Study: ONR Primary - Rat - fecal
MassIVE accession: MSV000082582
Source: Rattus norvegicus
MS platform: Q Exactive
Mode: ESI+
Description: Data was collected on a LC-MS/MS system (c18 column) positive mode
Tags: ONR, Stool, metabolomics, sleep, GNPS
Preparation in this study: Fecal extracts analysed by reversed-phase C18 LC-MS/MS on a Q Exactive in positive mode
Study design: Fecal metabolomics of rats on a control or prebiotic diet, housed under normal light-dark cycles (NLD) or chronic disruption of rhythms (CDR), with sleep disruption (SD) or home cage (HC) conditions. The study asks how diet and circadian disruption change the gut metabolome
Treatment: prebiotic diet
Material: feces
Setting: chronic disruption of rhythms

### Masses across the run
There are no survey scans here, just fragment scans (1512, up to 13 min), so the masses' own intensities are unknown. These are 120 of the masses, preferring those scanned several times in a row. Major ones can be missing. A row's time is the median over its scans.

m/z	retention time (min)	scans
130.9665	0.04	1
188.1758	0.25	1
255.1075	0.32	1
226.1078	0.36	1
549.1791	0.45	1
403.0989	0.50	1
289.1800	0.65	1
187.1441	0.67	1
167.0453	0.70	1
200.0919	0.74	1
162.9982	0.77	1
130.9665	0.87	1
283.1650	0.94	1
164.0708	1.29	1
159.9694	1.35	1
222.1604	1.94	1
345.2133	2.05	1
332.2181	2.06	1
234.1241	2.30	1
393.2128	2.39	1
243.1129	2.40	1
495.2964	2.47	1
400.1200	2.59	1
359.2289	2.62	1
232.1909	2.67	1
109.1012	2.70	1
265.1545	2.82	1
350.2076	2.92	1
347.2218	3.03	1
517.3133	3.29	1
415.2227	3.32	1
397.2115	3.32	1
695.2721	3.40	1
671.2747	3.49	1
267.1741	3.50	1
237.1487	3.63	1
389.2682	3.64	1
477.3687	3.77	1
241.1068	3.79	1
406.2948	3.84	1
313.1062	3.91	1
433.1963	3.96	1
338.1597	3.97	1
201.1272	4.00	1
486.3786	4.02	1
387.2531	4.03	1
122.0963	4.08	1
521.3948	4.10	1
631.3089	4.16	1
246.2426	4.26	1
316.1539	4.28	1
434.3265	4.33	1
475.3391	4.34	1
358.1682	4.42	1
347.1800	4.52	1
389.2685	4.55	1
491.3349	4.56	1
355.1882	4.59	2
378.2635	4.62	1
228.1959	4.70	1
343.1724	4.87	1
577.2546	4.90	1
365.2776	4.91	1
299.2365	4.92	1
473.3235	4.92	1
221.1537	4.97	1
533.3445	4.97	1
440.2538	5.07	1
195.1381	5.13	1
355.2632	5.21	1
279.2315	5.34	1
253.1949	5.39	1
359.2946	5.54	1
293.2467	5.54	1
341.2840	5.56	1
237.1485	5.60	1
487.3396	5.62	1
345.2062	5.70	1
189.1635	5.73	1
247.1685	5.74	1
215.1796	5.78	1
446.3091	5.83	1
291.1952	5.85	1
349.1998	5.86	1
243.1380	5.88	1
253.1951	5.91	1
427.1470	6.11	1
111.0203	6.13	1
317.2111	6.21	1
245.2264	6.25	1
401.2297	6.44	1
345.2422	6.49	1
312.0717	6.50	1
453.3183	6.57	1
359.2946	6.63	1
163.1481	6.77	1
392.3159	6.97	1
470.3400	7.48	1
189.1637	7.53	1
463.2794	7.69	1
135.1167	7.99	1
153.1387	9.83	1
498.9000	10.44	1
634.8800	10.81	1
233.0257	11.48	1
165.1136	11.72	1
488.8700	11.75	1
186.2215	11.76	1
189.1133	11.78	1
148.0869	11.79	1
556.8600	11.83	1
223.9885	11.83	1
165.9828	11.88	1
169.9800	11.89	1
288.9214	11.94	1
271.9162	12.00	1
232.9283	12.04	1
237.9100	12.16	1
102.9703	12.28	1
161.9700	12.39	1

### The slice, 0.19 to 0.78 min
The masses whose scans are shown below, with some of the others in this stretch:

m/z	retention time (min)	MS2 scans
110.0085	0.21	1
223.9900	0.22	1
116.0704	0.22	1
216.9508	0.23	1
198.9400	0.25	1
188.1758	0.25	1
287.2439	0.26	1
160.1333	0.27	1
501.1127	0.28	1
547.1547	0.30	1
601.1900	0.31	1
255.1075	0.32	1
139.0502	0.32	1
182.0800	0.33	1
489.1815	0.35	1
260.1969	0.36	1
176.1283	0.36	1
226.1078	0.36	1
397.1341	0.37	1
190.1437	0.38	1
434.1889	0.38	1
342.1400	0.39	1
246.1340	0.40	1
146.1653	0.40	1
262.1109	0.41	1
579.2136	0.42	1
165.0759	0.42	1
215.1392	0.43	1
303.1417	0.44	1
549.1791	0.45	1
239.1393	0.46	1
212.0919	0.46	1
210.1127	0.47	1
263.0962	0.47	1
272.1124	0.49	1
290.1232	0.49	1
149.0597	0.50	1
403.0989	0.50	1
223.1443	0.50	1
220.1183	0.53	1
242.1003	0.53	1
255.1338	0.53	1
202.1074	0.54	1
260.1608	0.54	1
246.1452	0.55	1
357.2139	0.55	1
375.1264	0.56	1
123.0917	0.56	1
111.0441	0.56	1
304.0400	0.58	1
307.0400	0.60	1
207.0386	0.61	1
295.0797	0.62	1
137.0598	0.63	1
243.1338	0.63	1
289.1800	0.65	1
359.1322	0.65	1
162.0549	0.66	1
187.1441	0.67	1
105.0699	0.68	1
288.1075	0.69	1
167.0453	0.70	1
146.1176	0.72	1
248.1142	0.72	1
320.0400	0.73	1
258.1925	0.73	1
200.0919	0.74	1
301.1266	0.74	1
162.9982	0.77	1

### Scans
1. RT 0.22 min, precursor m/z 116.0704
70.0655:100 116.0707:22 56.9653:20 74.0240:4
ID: Assigned product ions: 74.0240 C2H4NO2+, 70.0655 C4H8N+. C5H9NO2, seen as [M+H]+; assigned to Proline, O=C(O)C1CCCN1. Estimated probability 0.92. Class: Carboxylic acids and derivatives.
Possible structures for C5H9NO2 [M+H]+ (probability):
Proline, O=C(O)C1CCCN1 92%
other 8%

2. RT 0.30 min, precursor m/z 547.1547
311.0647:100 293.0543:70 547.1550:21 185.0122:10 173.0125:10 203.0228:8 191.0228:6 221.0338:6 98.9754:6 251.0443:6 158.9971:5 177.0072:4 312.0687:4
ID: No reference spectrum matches. Ranked ion formulas (unconfirmed): C17H33N4O12P2+, score 0.12.

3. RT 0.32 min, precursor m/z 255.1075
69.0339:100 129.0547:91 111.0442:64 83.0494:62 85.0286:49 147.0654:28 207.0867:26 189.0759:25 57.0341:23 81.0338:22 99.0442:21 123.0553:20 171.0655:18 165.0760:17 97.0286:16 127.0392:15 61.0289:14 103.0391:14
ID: C9H19O8+; most likely C9H18O8 as [M+H]+. No structure assigned. Estimated probability 0.96.
Possible structures for C9H18O8 [M+H]+ (probability):
O=C(CCO)OCC(O)C(O)C(O)C(O)CO (in silico) 10%
CC(O)C(=O)OCC(O)C(O)C(O)C(O)CO 7%
CC(OCC(O)C(O)C(O)C(O)CO)C(=O)O 4%
OCC(O)C(O)C1OC(CO)C(O)C(O)C1O 3%
other 76%

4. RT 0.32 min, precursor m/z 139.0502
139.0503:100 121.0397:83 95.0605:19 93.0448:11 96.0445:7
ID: C6H6N2O2, seen as [M+H]+. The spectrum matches Urocanic acid, O=C(O)C=Cc1c[nH]cn1 (MSI level 2).

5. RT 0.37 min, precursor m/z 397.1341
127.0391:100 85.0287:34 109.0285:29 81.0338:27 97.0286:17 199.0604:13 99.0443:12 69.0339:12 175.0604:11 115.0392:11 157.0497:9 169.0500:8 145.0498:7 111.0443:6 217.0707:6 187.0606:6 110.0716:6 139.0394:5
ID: Assigned product ions: 127.0391 C6H7O3+, 109.0285 C6H5O2+, 85.0287 C4H5O2+, 81.0338 C5H5O+. Ion formula probably C15H25O12+. Estimated probability 0.79.

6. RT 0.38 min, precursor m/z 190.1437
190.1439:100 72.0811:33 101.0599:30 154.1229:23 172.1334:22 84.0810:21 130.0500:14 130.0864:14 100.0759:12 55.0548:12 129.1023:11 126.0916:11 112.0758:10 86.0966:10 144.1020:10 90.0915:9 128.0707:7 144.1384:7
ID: C9H20NO3+; most likely C9H19NO3 as [M+H]+. No structure assigned. Estimated probability 0.99.
Possible structures for C9H19NO3 [M+H]+ (probability):
CC(O)C(C)NCCCCC(=O)O (in silico) 8%
5-(4-hydroxybutylamino)pentanoic acid, O=C(O)CCCCNCCCCO 7%
other 85%

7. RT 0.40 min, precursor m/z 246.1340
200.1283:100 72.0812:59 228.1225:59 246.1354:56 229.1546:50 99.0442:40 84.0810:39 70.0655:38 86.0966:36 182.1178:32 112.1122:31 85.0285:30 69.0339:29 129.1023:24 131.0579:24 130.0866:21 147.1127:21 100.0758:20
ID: C11H20NO5+; most likely C11H19NO5 as [M+H]+. No structure assigned. Estimated probability 0.82. Class: Carboxylic acids and derivatives.

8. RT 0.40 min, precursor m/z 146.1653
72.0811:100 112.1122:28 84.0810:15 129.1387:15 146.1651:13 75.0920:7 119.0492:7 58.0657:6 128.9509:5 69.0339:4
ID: spermidine, C7H19N3, [M+H]+, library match (level 2). SMILES NCCCCNCCCN

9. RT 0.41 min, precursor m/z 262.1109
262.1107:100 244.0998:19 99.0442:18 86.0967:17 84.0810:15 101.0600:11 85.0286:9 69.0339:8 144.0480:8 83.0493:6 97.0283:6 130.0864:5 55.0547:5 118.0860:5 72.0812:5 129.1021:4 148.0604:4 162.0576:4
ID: Ion formula probably C11H20NO4S+. Estimated probability 0.74.

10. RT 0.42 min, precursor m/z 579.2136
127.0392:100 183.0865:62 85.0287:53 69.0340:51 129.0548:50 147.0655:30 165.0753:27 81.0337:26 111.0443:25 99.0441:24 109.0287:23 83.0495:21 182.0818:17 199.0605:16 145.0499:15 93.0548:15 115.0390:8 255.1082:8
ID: The ion is C21H39O18+. Estimated probability 0.97.

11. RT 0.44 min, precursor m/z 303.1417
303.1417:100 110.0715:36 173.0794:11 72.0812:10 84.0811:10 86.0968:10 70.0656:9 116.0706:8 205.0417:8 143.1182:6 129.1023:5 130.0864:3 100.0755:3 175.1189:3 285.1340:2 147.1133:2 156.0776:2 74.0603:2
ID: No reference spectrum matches. Ranked ion formulas (unconfirmed): C10H19N6O5+, score 0.54. If right, neutral C10H18N6O5, [M+H]+. Under C10H19N6O5+: peaks explained: 110.0715 C5H8N3+, 72.0812 C4H10N+.

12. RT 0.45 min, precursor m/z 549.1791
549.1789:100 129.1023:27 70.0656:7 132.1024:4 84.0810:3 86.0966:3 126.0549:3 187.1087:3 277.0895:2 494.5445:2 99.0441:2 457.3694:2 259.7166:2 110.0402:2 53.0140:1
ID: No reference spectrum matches. Ranked ion formulas (unconfirmed): C19H29N6O13+, score 0.09. By mass alone: 132.1024 C6H14NO2+, 129.1023 C6H13N2O+, 86.0966 C5H12N+, 84.0810 C5H10N+, 70.0656 C4H8N+. Possible markers: 70.0656 (proline immonium).

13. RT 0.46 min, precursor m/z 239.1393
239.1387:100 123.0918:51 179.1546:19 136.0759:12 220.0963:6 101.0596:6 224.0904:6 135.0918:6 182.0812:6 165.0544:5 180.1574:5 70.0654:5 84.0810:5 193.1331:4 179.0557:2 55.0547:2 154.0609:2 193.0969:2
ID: Assigned product ions: 136.0759 C8H10NO+, 123.0918 C7H11N2+, 101.0596 C5H9O2+. C12H19N2O3+; most likely C12H18N2O3 as [M+H]+. No structure assigned. Estimated probability 0.82.
Possible structures for C12H18N2O3 [M+H]+ (probability):
NCCCNC(Cc1ccc(O)cc1)C(=O)O 37%
other 63%

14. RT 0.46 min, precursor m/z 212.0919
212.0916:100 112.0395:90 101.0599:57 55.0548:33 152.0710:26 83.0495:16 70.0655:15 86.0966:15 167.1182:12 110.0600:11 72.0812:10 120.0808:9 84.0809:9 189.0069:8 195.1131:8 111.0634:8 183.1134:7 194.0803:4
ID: C10H14NO4+; most likely C10H13NO4 as [M+H]+. No structure assigned. Estimated probability 0.81.

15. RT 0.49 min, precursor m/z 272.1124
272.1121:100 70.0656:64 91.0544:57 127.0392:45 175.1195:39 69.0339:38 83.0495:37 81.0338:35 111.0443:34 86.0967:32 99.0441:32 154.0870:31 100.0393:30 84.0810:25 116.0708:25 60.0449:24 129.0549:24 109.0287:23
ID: Peaks explained: 127.0392 C6H7O3+, 91.0544 C7H7+, 70.0656 C4H8N+, 69.0339 C4H5O+. Ion formula probably C12H18NO6+. Estimated probability 0.53.

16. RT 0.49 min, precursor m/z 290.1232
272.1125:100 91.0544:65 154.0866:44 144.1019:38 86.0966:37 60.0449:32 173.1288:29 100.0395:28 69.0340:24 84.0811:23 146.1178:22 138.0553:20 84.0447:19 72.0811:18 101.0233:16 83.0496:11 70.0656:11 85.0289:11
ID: Peaks explained: 272.1125 C12H18NO6+, 154.0866 C8H12NO2+, 144.1019 C7H14NO2+, 91.0544 C7H7+. C12H20NO7+; most likely C12H19NO7 as [M+H]+. No structure assigned. Estimated probability 0.94.

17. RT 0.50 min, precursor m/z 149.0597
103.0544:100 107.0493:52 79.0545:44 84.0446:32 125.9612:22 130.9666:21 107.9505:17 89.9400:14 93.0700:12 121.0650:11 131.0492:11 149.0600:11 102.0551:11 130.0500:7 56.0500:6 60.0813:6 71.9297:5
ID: C9H9O2+; most likely C9H8O2 as [M+H]+. No structure assigned. Estimated probability 0.96.

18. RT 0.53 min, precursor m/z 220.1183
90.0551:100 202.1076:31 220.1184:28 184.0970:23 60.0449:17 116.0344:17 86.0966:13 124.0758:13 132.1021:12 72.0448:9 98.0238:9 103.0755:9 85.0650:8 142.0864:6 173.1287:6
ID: Fragments: 202.1076 C9H16NO4+, 184.0970 C9H14NO3+, 124.0758 C7H10NO+, 116.0344 C4H6NO3+, 90.0551 C3H8NO2+, 86.0966 C5H12N+. Level 2: pantothenic acid | C9H17NO5 | [M+H]+ | CC(C)(CO)C(O)C(=O)NCCC(=O)O

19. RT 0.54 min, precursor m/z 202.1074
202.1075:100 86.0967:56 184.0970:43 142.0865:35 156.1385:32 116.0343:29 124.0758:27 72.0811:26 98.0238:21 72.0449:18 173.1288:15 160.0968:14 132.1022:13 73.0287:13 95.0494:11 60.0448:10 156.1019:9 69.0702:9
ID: Elutes with scan 18, and together they fit one molecule, C9H17NO5, as [M+H]+ there and [M+H-H2O]+ here. The ion is then C9H16NO4+.

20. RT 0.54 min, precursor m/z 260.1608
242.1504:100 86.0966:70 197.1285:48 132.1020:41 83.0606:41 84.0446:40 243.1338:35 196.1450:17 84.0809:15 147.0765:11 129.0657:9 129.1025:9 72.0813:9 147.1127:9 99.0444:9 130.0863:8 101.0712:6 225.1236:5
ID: Fragment formulas: 242.1504 C11H20N3O3+, 197.1285 C10H17N2O2+, 86.0966 C5H12N+. C11H22N3O4+; most likely C11H21N3O4 as [M+H]+. No structure assigned. Estimated probability 0.97.
Possible structures for C11H21N3O4 [M+H]+ (probability):
Gln-Ile, CCC(C)C(NC(=O)C(N)CCC(N)=O)C(=O)O 10%
Gln-Leu, CC(C)CC(NC(=O)C(N)CCC(N)=O)C(=O)O 6%
other 84%

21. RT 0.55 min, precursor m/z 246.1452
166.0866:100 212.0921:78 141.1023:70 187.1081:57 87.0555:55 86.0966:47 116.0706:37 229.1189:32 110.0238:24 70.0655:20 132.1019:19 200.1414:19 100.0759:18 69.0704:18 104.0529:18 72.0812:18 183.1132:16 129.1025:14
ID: C10H20N3O4+; most likely C10H19N3O4 as [M+H]+. No structure assigned. Estimated probability 1.00. Class: Carboxylic acids and derivatives.
Possible structures for C10H19N3O4 [M+H]+ (probability):
Asparaginyl-Isoleucine, CCC(C)C(NC(=O)C(N)CC(N)=O)C(=O)O 11%
Asn-Leu, CC(C)CC(NC(=O)C(N)CC(N)=O)C(=O)O 5%
other 84%

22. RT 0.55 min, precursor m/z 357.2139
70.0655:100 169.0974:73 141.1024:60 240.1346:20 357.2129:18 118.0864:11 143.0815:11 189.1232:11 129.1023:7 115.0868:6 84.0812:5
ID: C16H29N4O5+; most likely C16H28N4O5 as [M+H]+. No structure assigned. Estimated probability 1.00. Class: Polypeptides.
Possible structures for C16H28N4O5 [M+H]+ (probability):
CC(NC(=O)C(C)NC(=O)C1CCCN1)C(=O)NC(C(=O)O)C(C)C (in silico) 22%
other 78%

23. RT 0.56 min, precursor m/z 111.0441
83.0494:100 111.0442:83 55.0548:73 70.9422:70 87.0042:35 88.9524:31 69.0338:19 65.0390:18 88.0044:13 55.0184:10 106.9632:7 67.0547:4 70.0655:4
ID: The ion is C6H7O2+. Estimated probability 1.00.

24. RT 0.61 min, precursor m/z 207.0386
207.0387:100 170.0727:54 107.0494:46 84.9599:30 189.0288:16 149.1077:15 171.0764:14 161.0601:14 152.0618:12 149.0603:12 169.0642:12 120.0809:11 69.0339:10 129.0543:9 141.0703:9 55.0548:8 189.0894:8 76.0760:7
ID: Reads as calcium adduct ion (CaC9H13NS+). Estimated probability 0.56.

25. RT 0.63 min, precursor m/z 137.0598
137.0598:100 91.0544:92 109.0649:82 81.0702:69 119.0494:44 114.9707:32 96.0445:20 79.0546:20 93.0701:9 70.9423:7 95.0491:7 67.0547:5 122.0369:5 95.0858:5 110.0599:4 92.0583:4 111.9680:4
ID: The ion is C8H9O2+. Estimated probability 1.00.
Possible structures for C8H8O2 [M+H]+ (probability):
Phenylacetic acid, O=C(O)Cc1ccccc1 13%
5-[(E)-but-2-enylidene]furan-2-one, CC=CC=C1C=CC(=O)O1 3%
other 84%

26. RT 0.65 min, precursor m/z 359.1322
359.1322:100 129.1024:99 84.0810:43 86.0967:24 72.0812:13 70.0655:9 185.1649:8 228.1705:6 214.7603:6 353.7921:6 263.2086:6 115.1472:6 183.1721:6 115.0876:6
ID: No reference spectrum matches. Ranked ion formulas (unconfirmed): C20H21ClFN2O+, score 0.09. By mass alone: 129.1024 C6H13N2O+, 86.0967 C5H12N+, 84.0810 C5H10N+, 72.0812 C4H10N+, 70.0655 C4H8N+. Possible markers: 86.0967 (leucine or isoleucine immonium), 84.0810 (lysine or pipecolate immonium).

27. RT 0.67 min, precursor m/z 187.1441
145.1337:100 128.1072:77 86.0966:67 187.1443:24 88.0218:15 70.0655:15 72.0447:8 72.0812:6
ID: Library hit: N-(5-acetamidopentyl)acetamide; C9H18N2O2; [M+H]+; C(C)(=O)NCCCCCNC(C)=O. (Organic acids and derivatives > Carboxylic acids and derivatives)

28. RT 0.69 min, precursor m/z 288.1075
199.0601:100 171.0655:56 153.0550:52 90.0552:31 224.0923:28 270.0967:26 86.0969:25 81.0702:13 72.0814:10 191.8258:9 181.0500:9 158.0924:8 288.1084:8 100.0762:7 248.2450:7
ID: Assigned ions: 199.0601 C9H11O5+, 171.0655 C8H11O4+, 153.0550 C8H9O3+. C12H18NO7+; most likely C12H17NO7 as [M+H]+. No structure assigned. Estimated probability 0.93.

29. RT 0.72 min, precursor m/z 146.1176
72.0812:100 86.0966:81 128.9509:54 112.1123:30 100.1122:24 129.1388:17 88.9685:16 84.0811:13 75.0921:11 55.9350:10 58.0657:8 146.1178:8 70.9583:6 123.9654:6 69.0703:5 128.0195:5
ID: Assigned ions: 100.1122 C6H14N+, 86.0966 C5H12N+, 72.0812 C4H10N+. The ion is C7H16NO2+. Estimated probability 1.00.

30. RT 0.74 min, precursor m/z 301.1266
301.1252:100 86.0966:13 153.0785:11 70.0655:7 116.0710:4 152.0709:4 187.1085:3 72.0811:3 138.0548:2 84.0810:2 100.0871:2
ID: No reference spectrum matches. No confident formula. By mass alone: 152.0709 C8H10NO2+, 116.0710 C5H10NO2+, 86.0966 C5H12N+, 72.0811 C4H10N+, 70.0655 C4H8N+. Possible markers: 86.0966 (leucine or isoleucine immonium), 70.0655 (proline immonium).

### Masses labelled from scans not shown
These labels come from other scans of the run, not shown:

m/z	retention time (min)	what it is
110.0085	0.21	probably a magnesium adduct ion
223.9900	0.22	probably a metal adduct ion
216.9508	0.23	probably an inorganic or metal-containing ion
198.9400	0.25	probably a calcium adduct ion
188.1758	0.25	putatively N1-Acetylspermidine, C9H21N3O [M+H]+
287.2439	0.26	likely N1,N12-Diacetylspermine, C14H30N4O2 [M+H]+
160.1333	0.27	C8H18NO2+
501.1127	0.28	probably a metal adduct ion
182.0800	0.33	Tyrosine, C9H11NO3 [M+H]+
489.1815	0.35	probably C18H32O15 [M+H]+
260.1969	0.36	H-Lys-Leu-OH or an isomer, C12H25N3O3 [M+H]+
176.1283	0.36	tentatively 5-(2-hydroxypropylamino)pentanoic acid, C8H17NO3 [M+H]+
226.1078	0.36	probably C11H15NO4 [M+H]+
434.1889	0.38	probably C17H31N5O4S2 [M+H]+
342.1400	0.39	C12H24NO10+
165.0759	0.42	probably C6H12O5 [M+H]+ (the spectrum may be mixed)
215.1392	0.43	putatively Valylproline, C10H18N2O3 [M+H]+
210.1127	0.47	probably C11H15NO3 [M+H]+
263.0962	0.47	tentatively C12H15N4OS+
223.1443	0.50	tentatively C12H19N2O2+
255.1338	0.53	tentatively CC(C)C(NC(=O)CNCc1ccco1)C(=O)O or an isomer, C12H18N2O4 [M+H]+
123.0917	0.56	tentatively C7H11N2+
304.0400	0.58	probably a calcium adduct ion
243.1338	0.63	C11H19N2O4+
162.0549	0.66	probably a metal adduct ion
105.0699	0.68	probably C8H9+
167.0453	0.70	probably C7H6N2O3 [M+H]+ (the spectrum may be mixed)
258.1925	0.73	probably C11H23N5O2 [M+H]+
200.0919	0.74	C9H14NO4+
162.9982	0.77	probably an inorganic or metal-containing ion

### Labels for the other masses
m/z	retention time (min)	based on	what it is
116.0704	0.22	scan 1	Proline, C5H9NO2 [M+H]+
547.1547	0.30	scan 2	no label
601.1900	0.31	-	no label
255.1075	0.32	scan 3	probably C9H18O8 [M+H]+
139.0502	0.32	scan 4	putatively Urocanic acid, C6H6N2O2 [M+H]+
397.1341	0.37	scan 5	tentatively C15H25O12+
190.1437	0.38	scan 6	probably C9H19NO3 [M+H]+
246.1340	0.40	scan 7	probably C11H19NO5 [M+H]+
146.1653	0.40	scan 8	putatively spermidine, C7H19N3 [M+H]+
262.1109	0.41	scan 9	tentatively C11H20NO4S+
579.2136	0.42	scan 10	C21H39O18+
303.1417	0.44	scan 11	no label
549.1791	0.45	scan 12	no label
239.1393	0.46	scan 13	probably C12H18N2O3 [M+H]+
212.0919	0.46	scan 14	probably C10H13NO4 [M+H]+
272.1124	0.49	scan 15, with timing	probably [M+H-H2O]+ of the molecule that gives 290.1232 (C12H19NO7)
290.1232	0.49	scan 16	probably C12H19NO7 [M+H]+
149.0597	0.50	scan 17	probably C9H8O2 [M+H]+
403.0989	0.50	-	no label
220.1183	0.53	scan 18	putatively pantothenic acid, C9H17NO5 [M+H]+
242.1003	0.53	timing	probably [M+Na]+ of the molecule that gives 220.1183 (putatively pantothenic acid)
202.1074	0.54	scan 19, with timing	probably [M+H-H2O]+ of the molecule that gives 220.1183 (putatively pantothenic acid)
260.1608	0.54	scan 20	probably C11H21N3O4 [M+H]+
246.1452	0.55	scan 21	probably C10H19N3O4 [M+H]+
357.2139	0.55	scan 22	probably C16H28N4O5 [M+H]+
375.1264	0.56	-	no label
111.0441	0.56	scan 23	C6H7O2+
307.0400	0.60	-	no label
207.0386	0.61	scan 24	probably a calcium adduct ion
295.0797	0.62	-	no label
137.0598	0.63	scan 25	C8H9O2+
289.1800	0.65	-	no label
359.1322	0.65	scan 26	no label
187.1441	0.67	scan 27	putatively N-(5-acetamidopentyl)acetamide, C9H18N2O2 [M+H]+
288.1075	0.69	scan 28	probably C12H17NO7 [M+H]+
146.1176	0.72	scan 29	C7H16NO2+
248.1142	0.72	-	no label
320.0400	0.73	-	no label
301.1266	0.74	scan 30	no label

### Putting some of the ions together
- At 0.49 min, 2 masses probably come from one molecule, C12H19NO7: 290.1232 [M+H]+ and 272.1124 [M+H-H2O]+.
- At 0.53 min, 3 masses probably come from one molecule, putatively pantothenic acid (C9H17NO5): 220.1183 [M+H]+, 242.1003 [M+Na]+ and 202.1074 [M+H-H2O]+.